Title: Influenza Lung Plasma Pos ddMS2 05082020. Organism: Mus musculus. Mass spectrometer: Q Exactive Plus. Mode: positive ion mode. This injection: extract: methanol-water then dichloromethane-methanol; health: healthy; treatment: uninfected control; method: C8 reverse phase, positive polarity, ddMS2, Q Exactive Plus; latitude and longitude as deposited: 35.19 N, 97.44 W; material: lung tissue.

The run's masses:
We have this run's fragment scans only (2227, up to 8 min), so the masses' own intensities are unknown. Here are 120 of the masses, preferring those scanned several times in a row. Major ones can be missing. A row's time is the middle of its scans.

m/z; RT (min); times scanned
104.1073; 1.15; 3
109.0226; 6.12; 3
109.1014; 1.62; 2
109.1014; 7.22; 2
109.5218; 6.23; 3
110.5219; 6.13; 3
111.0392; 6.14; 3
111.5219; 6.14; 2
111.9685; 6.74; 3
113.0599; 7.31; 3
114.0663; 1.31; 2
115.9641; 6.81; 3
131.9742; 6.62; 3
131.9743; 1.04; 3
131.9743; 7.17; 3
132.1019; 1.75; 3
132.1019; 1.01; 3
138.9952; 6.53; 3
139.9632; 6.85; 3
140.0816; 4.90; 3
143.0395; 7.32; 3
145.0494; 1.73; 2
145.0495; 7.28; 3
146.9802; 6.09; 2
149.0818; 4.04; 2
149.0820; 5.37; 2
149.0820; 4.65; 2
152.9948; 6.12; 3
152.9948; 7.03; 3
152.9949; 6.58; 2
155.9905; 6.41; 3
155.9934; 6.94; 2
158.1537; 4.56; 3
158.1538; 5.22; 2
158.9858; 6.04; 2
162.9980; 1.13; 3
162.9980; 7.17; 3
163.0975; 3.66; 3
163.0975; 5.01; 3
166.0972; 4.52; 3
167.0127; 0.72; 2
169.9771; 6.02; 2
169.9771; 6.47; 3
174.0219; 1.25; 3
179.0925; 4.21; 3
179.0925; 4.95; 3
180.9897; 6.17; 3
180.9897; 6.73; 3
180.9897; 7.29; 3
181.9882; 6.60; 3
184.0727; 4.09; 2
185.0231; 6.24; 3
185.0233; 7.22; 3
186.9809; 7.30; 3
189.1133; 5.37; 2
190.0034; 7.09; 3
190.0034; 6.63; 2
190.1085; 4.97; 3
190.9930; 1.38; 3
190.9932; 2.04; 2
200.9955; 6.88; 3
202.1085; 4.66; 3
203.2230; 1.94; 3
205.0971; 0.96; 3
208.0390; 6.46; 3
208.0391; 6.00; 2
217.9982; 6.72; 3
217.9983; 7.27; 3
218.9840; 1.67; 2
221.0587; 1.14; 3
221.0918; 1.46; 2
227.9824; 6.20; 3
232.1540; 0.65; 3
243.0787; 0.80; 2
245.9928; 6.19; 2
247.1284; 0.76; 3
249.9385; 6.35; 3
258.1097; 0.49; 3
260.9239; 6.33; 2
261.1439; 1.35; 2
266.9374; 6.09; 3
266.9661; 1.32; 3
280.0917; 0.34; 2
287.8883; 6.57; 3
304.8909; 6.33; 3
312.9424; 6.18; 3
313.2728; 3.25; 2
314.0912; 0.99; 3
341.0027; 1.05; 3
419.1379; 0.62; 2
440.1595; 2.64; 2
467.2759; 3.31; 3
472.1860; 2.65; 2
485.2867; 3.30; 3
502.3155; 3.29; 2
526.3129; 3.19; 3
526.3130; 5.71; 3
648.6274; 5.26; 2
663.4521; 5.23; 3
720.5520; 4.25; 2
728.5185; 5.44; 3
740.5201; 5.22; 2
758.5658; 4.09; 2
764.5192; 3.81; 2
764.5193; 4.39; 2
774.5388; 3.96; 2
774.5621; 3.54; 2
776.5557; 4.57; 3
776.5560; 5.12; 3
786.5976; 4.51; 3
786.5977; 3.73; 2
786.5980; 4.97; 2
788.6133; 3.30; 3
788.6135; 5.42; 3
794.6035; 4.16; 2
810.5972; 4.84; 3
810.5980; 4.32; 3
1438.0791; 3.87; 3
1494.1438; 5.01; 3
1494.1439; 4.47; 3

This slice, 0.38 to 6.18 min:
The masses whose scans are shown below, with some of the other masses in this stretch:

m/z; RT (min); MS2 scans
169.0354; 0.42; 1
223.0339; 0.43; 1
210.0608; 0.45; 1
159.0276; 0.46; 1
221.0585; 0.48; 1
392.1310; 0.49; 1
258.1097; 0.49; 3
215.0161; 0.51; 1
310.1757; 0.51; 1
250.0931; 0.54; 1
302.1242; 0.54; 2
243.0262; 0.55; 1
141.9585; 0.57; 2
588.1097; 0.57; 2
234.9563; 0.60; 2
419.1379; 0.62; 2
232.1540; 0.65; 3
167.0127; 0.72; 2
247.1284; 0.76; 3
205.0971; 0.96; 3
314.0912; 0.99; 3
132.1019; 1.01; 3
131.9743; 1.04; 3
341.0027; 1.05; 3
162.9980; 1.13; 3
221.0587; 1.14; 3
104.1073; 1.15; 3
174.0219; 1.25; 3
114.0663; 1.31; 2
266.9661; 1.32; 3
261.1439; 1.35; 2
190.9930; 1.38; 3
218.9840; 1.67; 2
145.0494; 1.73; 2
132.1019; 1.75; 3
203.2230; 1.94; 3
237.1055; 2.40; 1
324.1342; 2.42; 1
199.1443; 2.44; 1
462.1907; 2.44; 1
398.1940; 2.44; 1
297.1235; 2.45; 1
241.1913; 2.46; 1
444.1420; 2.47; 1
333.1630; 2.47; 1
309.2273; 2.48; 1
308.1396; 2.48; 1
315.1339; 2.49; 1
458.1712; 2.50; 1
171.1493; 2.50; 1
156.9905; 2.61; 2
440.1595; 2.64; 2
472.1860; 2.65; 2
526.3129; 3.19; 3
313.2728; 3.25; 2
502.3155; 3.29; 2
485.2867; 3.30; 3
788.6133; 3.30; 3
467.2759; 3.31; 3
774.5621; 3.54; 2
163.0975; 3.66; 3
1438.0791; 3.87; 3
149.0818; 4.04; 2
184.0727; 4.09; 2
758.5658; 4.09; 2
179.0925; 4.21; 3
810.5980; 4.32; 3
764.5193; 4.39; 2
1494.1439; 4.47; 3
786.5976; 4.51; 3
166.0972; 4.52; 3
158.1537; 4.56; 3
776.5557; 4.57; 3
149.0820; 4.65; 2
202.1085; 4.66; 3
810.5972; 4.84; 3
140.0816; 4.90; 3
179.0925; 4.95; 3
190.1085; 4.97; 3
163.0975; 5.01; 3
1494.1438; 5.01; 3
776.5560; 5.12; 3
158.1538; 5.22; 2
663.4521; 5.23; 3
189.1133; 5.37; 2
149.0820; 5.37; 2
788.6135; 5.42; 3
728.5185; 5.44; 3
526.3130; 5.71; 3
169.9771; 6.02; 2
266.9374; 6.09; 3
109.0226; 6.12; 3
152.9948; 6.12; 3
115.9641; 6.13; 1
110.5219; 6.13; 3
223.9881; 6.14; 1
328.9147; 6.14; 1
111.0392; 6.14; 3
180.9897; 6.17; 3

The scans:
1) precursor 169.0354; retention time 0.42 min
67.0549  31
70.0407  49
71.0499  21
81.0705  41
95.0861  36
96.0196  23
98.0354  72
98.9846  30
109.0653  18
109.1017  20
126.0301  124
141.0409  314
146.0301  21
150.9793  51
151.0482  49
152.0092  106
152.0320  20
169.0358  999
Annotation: Likely Uric acid, O=c1[nH]c(=O)c2[nH]c(O)nc2[nH]1 (C5H4N4O3, [M+H]+).
Chance of each structure for C5H4N4O3 [M+H]+:
- Uric acid, O=c1[nH]c(=O)c2[nH]c(O)nc2[nH]1, p=86%
- 2,4-dihydro-1H-pyrazolo[4,3-d]pyrimidine-3,5,7-trione, O=c1[nH]c(=O)c2[nH][nH]c(=O)c2[nH]1, p=4%
- none of these, p=10%
Peak formulas, by exact mass:
- 169.0358 precursor
- 141.0409 C4H5N4O2+ loss of CO
- 126.0301 C4H4N3O2+ loss of HNCO
- 98.0354 C3H4N3O+ loss of C2HNO2
- 96.0196 C3H2N3O+ loss of C2H3NO2

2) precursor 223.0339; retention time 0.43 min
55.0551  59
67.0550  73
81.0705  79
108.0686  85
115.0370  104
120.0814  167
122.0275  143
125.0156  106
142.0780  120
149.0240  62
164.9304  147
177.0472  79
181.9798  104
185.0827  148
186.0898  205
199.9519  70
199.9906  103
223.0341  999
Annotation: Formula: undetermined. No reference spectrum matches.

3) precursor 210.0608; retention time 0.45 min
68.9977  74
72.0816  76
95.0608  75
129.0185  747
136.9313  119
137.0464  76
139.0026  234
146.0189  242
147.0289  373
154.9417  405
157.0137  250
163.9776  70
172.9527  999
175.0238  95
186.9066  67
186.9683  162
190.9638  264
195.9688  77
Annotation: The ion is C6H12NO7+. A better scan would help confirm this. Much of the strong signal is not assigned to this ion.

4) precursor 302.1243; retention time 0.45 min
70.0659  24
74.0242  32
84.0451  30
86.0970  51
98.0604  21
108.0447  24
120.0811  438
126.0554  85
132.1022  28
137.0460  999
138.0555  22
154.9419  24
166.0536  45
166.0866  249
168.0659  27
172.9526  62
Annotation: Fragments with one fitting formula: 126.0554 C6H8NO2+, 120.0811 C8H10N+, 86.0970 C5H12N+. Candidate ion formulas, none certain: C14H24NO2S2+ 0.13. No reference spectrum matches.

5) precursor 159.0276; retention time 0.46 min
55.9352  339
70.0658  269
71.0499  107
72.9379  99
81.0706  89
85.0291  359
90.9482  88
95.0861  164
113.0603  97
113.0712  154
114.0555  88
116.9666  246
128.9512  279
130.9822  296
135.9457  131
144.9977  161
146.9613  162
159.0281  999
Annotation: Reads as inorganic or metal-containing ion. A better scan would help confirm this.

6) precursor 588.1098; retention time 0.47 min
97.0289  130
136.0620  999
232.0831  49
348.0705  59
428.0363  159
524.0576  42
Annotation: [M+H]+ of C17H27N5O14P2; probably CCOC1OC(COP(=O)(O)OP(=O)(O)OCC2OC(n3cnc4c(N)ncnc43)C(O)C2O)C(O)C1O or a near isomer.
Peak formulas, by exact mass:
- 97.0289 C5H5O2+

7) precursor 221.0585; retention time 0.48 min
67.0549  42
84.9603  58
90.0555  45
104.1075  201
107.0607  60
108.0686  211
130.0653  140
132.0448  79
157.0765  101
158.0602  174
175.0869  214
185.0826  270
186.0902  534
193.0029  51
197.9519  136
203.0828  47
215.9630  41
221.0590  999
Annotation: Best ion formula, uncertain: C10H10ClN4+.
Peak formulas, by exact mass:
- 221.0590 precursor
- 186.0902 C10H10N4+•
- 185.0826 C10H9N4+ loss of HCl
- 158.0602 C8H6N4+•
- 157.0765 C10H9N2+ loss of HClN2
- 130.0653 C9H8N+ loss of CH2ClN3
- 108.0686 C6H8N2+•
- 107.0607 C6H7N2+
- 67.0549 C5H7+

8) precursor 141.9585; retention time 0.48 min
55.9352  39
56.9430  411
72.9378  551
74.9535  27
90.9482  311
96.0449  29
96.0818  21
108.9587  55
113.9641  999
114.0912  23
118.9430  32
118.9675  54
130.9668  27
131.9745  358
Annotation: Reads as inorganic or metal-containing ion.

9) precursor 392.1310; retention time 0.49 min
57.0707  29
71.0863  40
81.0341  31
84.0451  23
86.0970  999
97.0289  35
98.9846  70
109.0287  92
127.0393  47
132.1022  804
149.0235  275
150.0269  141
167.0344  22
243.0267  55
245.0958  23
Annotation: Fragments with one fitting formula: 109.0287 C6H5O2+, 86.0970 C5H12N+. Candidate ion formulas, none certain: C17H23NNaO8+ 0.19. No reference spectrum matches.

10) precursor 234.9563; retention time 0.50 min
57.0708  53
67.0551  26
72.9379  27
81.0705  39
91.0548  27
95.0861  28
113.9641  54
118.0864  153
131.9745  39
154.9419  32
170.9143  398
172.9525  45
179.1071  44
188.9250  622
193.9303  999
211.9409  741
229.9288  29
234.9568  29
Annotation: Reads as inorganic or metal-containing ion.

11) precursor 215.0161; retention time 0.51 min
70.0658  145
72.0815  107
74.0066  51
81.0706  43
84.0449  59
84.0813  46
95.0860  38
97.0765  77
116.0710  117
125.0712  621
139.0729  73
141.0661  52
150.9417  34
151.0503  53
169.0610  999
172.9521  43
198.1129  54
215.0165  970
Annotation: Formula: undetermined. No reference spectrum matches.

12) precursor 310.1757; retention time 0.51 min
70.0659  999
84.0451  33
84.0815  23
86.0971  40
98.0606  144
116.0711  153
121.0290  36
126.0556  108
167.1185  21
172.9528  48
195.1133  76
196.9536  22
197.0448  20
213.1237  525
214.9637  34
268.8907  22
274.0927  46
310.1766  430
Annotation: [M+H]+ of C15H23N3O4; probably Pro-Pro-Pro, O=C(O)C1CCCN1C(=O)C1CCCN1C(=O)C1CCCN1 or a near isomer.
Peak formulas, by exact mass:
- 310.1766 precursor
- 213.1237 C10H17N2O3+ loss of C5H7NO
- 195.1133 C10H15N2O2+
- 126.0556 C6H8NO2+
- 116.0711 C5H10NO2+
- 98.0606 C5H8NO+
- 86.0971 C5H12N+
- 70.0659 C4H8N+

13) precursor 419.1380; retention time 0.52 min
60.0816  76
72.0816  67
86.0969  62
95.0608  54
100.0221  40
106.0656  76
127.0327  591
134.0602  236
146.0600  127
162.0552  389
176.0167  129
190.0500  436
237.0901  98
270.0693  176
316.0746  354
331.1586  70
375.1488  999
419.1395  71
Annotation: Fragments with one fitting formula: 106.0656 C7H8N+, 95.0608 C5H7N2+, 86.0969 C5H12N+, 72.0816 C4H10N+, 60.0816 C3H10N+. Formula: undetermined. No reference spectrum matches.

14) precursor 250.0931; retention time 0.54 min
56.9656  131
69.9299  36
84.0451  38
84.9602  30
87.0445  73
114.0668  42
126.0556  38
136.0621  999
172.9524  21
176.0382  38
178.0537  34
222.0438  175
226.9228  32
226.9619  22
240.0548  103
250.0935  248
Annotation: Best ion formula, uncertain: C10H12N5O3+. Another ion of the same compound would help confirm this.
Peak formulas, by exact mass:
- 250.0935 precursor
- 136.0621 C5H6N5+
- 114.0668 C4H8N3O+
- 87.0445 C4H7O2+

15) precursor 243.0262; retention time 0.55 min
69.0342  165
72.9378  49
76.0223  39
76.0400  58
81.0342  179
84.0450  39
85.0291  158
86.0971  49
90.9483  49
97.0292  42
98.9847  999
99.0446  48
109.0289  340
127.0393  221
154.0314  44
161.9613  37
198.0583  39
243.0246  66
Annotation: [M+H-H2O]+ of C6H13O9P; a weak lead is Glucose 6-phosphate, O=P(O)(O)OCC1OC(O)C(O)C(O)C1O or something close to it. Likely class: Organooxygen compounds.
Chance of each structure:
- Glucose 6-phosphate, O=P(O)(O)OCC1OC(O)C(O)C(O)C1O as [M+H-H2O]+, p=13%
- O=P1(O)OCC2OC(O)C(O)C(O)C2O1 as [M+H]+, p=5%
- none of these, p=82%
Peak formulas, by exact mass:
- 243.0246 precursor
- 127.0393 C6H7O3+
- 109.0289 C6H5O2+
- 99.0446 C5H7O2+
- 98.9847 H4O4P+
- 97.0292 C5H5O2+
- 85.0291 C4H5O2+
- 81.0342 C5H5O+
- 69.0342 C4H5O+

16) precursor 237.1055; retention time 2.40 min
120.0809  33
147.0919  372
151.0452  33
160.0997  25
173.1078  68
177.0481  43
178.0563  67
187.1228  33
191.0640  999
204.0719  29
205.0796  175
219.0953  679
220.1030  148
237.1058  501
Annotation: Best ion formula, uncertain: C12H17N2OS+. Another ion of the same compound would help confirm this.
Peak formulas, by exact mass:
- 237.1058 precursor
- 220.1030 C12H16N2S+•
- 219.0953 C12H15N2S+ loss of H2O
- 205.0796 C11H13N2S+ loss of CH4O
- 191.0640 C10H11N2S+ loss of C2H6O
- 177.0481 C9H9N2S+ loss of C3H8O
- 173.1078 C11H13N2+ loss of CH4OS
- 147.0919 C9H11N2+ loss of C3H6OS

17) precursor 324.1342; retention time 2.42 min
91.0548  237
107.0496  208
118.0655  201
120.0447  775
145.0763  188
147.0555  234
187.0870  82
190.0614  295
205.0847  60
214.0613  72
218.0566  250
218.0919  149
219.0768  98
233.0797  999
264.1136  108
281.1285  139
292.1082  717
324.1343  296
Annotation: The ion is C18H18N3O3+. A better scan would help confirm this.
Peak formulas, by exact mass:
- 324.1343 precursor
- 292.1082 C17H14N3O2+ loss of CH4O
- 281.1285 C17H17N2O2+ loss of HNCO
- 264.1136 C16H14N3O+ loss of C2H4O2
- 233.0797 C11H11N3O3+•
- 219.0768 C11H11N2O3+
- 218.0566 C10H8N3O3+
- 214.0613 C11H8N3O2+
- 190.0614 C9H8N3O2+
- 187.0870 C11H11N2O+
- 147.0555 C8H7N2O+
- 145.0763 C9H9N2+
- 120.0447 C7H6NO+
- 118.0655 C8H8N+
- 107.0496 C7H7O+
- 91.0548 C7H7+

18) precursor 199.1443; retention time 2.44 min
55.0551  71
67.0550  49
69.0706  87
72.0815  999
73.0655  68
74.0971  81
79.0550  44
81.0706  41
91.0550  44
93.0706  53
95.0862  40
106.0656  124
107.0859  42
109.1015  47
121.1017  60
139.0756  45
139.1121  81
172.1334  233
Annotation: Best ion formula, uncertain: C10H19N2O2+.
Peak formulas, by exact mass:
- 172.1334 C9H18NO2+ loss of HCN
- 139.1121 C9H15O+ loss of CH4N2O
- 139.0756 C8H11O2+ loss of C2H8N2
- 121.1017 C9H13+ loss of CH6N2O2
- 109.1015 C8H13+ loss of C2H6N2O2
- 107.0859 C8H11+ loss of C2H8N2O2
- 106.0656 C7H8N+
- 95.0862 C7H11+
- 93.0706 C7H9+
- 91.0550 C7H7+
- 81.0706 C6H9+
- 79.0550 C6H7+
- 74.0971 C4H12N+
- 73.0655 C4H9O+
- 72.0815 C4H10N+
- 69.0706 C5H9+
- 67.0550 C5H7+
- 55.0551 C4H7+

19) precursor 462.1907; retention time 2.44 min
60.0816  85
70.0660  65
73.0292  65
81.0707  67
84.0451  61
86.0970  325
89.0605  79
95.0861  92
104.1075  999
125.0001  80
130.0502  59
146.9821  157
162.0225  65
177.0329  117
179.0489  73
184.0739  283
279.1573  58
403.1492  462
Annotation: Likely formula C19H31N3O8S ([M+H]+, ion C19H32N3O8S+). Likely class: Carboxylic acids and derivatives. A better scan would help confirm this.
Peak formulas, by exact mass:
- 279.1573 C11H23N2O6+
- 162.0225 C5H8NO3S+
- 130.0502 C5H8NO3+
- 104.1075 C5H14NO+
- 95.0861 C7H11+
- 89.0605 C4H9O2+
- 86.0970 C5H12N+
- 84.0451 C4H6NO+
- 81.0707 C6H9+
- 73.0292 C3H5O2+
- 70.0660 C4H8N+
- 60.0816 C3H10N+

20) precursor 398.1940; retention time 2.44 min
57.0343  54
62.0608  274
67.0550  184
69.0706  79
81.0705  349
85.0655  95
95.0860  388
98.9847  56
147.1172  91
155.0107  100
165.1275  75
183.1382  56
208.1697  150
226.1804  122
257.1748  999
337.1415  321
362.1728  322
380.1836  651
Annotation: Fragments with one fitting formula: 147.1172 C11H15+, 95.0860 C7H11+, 85.0655 C5H9O+, 81.0705 C6H9+, 69.0706 C5H9+, 67.0550 C5H7+, 62.0608 C2H8NO+, 57.0343 C3H5O+. Candidate ion formulas, none certain: C21H29NNaO5+ 0.21. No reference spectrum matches.

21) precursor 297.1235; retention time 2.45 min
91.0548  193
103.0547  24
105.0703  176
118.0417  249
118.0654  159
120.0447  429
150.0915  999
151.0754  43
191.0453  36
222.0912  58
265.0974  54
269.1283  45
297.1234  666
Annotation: Likely formula C17H16N2O3 ([M+H]+, ion C17H17N2O3+).
Peak formulas, by exact mass:
- 297.1234 precursor
- 265.0974 C16H13N2O2+ loss of CH4O
- 151.0754 C9H11O2+
- 150.0915 C9H12NO+
- 120.0447 C7H6NO+
- 118.0654 C8H8N+
- 118.0417 C8H6O+•
- 105.0703 C8H9+
- 91.0548 C7H7+

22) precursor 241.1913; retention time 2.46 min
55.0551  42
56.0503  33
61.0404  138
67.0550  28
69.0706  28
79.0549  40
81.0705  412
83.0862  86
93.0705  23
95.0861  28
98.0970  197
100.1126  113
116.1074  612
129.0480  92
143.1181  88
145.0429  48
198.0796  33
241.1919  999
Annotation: Tentatively 1-cyclohexyl-3-(4-hydroxycyclohexyl)urea, O=C(NC1CCCCC1)NC1CCC(O)CC1 (C13H24N2O2, [M+H]+).
Chance of each structure for C13H24N2O2 [M+H]+:
- 1-cyclohexyl-3-(4-hydroxycyclohexyl)urea, O=C(NC1CCCCC1)NC1CCC(O)CC1, p=64%
- none of these, p=36%
Peak formulas, by exact mass:
- 241.1919 precursor
- 143.1181 C7H15N2O+ loss of C6H10O
- 116.1074 C6H14NO+
- 100.1126 C6H14N+
- 98.0970 C6H12N+
- 95.0861 C7H11+
- 83.0862 C6H11+
- 81.0705 C6H9+
- 79.0549 C6H7+
- 69.0706 C5H9+
- 67.0550 C5H7+
- 56.0503 C3H6N+
- 55.0551 C4H7+

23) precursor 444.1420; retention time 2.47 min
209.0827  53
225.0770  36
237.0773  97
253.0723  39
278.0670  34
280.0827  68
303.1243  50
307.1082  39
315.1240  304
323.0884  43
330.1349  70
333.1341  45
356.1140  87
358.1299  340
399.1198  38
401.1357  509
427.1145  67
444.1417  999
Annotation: Reads as metal adduct ion.

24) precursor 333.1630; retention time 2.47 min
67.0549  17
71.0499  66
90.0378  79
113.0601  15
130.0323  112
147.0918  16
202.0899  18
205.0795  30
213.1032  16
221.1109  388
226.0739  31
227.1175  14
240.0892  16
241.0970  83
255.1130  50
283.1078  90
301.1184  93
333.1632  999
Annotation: Candidate ion formulas, none certain: C18H25N2O2S+ 0.66. If right, neutral C18H24N2O2S, [M+H]+. Under C18H25N2O2S+: assigned product ions: 255.1130 C15H15N2O2+, 221.1109 C12H17N2S+, 213.1032 C13H13N2O+, 205.0795 C11H13N2S+, 202.0899 C9H16NO2S+, 147.0918 C9H11N2+, 130.0323 C5H8NOS+, 90.0378 C3H8NS+, 71.0499 C4H7O+, 67.0549 C5H7+. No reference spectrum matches.

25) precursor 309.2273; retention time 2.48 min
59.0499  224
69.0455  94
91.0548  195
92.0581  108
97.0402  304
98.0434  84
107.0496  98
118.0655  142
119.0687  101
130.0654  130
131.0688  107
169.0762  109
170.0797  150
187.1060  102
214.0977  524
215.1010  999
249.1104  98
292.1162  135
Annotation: Best ion formula, uncertain: C15H33O6+.

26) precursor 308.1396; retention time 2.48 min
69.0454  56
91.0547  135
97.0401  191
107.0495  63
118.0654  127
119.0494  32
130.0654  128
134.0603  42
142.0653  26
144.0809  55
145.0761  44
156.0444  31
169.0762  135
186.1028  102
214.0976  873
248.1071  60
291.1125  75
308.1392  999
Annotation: Likely formula C18H17N3O2 ([M+H]+, ion C18H18N3O2+).
Peak formulas, by exact mass:
- 308.1392 precursor
- 248.1071 C17H14NO+ loss of CH4N2O
- 214.0976 C12H12N3O+ loss of C6H6O
- 186.1028 C11H12N3+
- 169.0762 C11H9N2+
- 145.0761 C9H9N2+
- 144.0809 C10H10N+
- 134.0603 C8H8NO+
- 130.0654 C9H8N+
- 118.0654 C8H8N+
- 107.0495 C7H7O+
- 97.0401 C4H5N2O+
- 91.0547 C7H7+
- 69.0454 C3H5N2+

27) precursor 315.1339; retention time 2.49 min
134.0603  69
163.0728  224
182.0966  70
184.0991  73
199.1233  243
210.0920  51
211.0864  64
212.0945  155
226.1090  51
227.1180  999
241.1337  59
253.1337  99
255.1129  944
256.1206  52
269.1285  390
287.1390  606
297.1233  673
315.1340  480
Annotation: [M+H]+ of C17H18N2O4; a weak lead is C=CC1=C(C)C(=O)NC1=Cc1[nH]c(C=O)c(CCC(=O)O)c1C or something close to it.
Chance of each structure for C17H18N2O4 [M+H]+:
- C=CC1=C(C)C(=O)NC1=Cc1[nH]c(C=O)c(CCC(=O)O)c1C, p=41%
- C=CC1=C(C)C(=Cc2[nH]c(C=O)c(CCC(=O)O)c2C)NC1=O, p=23%
- none of these, p=36%
Peak formulas, by exact mass:
- 315.1340 precursor
- 297.1233 C17H17N2O3+ loss of H2O
- 287.1390 C16H19N2O3+ loss of CO
- 269.1285 C16H17N2O2+ loss of CH2O2
- 255.1129 C15H15N2O2+ loss of C2H4O2
- 253.1337 C16H17N2O+ loss of CH2O3
- 241.1337 C15H17N2O+ loss of C2H2O3
- 227.1180 C14H15N2O+ loss of C3H4O3
- 226.1090 C11H16NO4+ loss of C6H3N
- 212.0945 C13H12N2O+•
- 210.0920 C14H12NO+
- 199.1233 C13H15N2+
- 182.0966 C13H12N+
- 163.0728 C5H11N2O4+
- 134.0603 C8H8NO+

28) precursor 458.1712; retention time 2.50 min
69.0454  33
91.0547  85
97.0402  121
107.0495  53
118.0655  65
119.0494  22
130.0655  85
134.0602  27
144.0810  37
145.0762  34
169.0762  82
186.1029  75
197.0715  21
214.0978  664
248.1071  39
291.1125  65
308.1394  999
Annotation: Best ion formula, uncertain: C26H24N3O5+.
Peak formulas, by exact mass:
- 308.1394 C18H18N3O2+
- 214.0978 C12H12N3O+
- 186.1029 C11H12N3+
- 169.0762 C11H9N2+
- 130.0655 C9H8N+
- 118.0655 C8H8N+
- 107.0495 C7H7O+
- 97.0402 C4H5N2O+
- 91.0547 C7H7+

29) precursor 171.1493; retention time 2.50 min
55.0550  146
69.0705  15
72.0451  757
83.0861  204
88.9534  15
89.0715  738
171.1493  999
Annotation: Tentatively 3-Cyclohexyl-1,1-dimethylurea, CN(C)C(=O)NC1CCCCC1 (C9H18N2O, [M+H]+).
Chance of each structure for C9H18N2O [M+H]+:
- 3-Cyclohexyl-1,1-dimethylurea, CN(C)C(=O)NC1CCCCC1, p=55%
- none of these, p=45%
Peak formulas, by exact mass:
- 171.1493 precursor
- 89.0715 C3H9N2O+ loss of C6H10
- 83.0861 C6H11+ loss of C3H8N2O
- 72.0451 C3H6NO+ loss of C6H13N
- 55.0550 C4H7+

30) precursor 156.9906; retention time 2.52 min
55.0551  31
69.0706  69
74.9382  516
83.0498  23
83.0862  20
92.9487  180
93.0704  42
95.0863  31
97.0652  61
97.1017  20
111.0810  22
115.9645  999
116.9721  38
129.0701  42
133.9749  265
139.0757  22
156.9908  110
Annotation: Reads as inorganic or metal-containing ion.

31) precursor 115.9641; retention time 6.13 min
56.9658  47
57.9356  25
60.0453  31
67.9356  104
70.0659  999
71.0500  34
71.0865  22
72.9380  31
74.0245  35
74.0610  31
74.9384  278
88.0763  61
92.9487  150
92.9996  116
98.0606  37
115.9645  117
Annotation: Likely nickel adduct ion: NiC2H4NO+. A better scan would help confirm this.

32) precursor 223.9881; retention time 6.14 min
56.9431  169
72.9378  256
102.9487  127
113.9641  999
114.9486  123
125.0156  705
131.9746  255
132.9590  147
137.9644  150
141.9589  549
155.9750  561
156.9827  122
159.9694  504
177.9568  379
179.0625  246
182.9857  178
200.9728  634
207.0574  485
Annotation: Reads as inorganic or metal-containing ion. A better scan would help confirm this.

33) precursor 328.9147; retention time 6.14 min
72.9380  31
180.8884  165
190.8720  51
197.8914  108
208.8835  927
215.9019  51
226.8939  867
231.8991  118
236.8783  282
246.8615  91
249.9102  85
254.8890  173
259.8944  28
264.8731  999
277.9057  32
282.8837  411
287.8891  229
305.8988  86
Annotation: Reads as inorganic or metal-containing ion.

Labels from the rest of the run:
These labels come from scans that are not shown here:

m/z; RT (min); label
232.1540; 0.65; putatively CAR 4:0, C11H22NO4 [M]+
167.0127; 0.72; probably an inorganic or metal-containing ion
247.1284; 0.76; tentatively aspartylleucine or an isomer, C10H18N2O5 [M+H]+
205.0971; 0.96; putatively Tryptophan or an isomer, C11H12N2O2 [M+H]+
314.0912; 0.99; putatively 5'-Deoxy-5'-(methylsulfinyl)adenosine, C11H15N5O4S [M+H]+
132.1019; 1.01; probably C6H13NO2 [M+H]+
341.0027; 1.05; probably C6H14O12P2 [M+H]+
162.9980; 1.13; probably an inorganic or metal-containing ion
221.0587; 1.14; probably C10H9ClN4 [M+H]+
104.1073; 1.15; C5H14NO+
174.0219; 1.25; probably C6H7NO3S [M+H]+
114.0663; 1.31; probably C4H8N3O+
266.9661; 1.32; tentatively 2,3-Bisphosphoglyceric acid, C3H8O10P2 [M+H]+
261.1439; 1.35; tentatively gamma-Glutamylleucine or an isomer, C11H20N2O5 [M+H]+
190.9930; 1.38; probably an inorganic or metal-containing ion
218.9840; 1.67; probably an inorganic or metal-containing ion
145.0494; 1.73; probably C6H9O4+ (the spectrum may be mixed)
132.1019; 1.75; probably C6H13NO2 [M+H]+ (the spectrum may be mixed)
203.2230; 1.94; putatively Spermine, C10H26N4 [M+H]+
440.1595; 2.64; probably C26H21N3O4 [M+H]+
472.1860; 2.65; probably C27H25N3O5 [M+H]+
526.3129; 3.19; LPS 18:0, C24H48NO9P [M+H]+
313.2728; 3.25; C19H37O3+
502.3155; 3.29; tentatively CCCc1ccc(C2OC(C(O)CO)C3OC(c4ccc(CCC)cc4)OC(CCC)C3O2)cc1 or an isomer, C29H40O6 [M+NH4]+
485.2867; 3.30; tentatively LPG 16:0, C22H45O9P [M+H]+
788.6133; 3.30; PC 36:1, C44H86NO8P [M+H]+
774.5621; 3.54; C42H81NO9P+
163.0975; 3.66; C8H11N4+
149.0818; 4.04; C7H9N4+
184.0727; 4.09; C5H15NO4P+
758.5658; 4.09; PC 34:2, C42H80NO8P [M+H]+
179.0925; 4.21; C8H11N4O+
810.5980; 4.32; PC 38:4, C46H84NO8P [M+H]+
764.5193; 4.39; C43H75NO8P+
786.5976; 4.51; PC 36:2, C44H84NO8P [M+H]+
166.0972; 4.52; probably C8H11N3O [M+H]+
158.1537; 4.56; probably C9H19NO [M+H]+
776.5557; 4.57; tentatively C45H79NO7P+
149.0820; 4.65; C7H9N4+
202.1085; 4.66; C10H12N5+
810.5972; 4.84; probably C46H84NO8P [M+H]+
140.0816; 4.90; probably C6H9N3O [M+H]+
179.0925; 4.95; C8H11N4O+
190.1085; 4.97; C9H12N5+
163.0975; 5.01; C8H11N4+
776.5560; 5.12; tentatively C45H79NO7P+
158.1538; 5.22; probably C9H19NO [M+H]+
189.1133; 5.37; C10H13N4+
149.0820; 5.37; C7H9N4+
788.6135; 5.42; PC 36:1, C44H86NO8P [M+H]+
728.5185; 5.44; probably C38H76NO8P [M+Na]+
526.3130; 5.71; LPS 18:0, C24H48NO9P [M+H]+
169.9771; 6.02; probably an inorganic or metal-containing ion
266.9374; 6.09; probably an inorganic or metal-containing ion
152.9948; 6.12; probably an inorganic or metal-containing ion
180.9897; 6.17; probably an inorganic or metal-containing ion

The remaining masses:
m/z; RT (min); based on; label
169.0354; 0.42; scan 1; likely Uric acid, C5H4N4O3 [M+H]+
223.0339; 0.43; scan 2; no label
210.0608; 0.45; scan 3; probably C6H12NO7+ (the spectrum may be mixed)
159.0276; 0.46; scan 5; probably an inorganic or metal-containing ion
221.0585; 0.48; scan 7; tentatively C10H10ClN4+
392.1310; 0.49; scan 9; no label
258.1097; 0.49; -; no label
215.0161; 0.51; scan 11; no label
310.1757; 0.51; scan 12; likely Pro-Pro-Pro or an isomer, C15H23N3O4 [M+H]+
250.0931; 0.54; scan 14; tentatively C10H12N5O3+
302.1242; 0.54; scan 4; no label
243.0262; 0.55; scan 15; tentatively Glucose 6-phosphate or an isomer, C6H13O9P [M+H-H2O]+
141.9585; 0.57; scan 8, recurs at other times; probably an inorganic or metal-containing ion (perhaps background, or a peak's tail)
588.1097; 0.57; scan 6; likely CCOC1OC(COP(=O)(O)OP(=O)(O)OCC2OC(n3cnc4c(N)ncnc43)C(O)C2O)C(O)C1O or an isomer, C17H27N5O14P2 [M+H]+
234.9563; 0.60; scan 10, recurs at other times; probably an inorganic or metal-containing ion (perhaps background, or a peak's tail)
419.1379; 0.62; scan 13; no label
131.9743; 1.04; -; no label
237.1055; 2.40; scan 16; tentatively C12H17N2OS+
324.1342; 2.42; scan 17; probably C18H18N3O3+
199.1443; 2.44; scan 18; tentatively C10H19N2O2+
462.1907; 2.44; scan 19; probably C19H31N3O8S [M+H]+
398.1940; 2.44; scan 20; no label
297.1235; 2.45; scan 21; probably C17H16N2O3 [M+H]+
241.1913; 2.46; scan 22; tentatively 1-cyclohexyl-3-(4-hydroxycyclohexyl)urea, C13H24N2O2 [M+H]+
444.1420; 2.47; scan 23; probably a metal adduct ion
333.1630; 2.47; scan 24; no label
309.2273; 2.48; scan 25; tentatively C15H33O6+
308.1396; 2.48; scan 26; probably C18H17N3O2 [M+H]+
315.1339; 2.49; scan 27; tentatively C=CC1=C(C)C(=O)NC1=Cc1[nH]c(C=O)c(CCC(=O)O)c1C or an isomer, C17H18N2O4 [M+H]+
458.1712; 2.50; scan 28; tentatively C26H24N3O5+
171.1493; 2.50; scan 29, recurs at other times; tentatively 3-Cyclohexyl-1,1-dimethylurea, C9H18N2O [M+H]+ (perhaps background, or a peak's tail)
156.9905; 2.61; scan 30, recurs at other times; probably an inorganic or metal-containing ion (perhaps background, or a peak's tail)
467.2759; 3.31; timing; probably [M+H-H2O]+ of the molecule that gives 485.2867 (tentatively LPG 16:0)
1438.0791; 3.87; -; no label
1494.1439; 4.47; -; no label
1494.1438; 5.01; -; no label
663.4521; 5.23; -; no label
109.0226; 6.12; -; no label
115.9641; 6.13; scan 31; probably a nickel adduct ion
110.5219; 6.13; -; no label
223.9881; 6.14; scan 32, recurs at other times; probably an inorganic or metal-containing ion (perhaps background, or a peak's tail)
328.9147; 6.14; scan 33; probably an inorganic or metal-containing ion
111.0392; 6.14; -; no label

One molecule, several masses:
- At 3.30 min, 2 masses probably come from one molecule, tentatively LPG 16:0 (C22H45O9P): 485.2867 [M+H]+ and 467.2759 [M+H-H2O]+.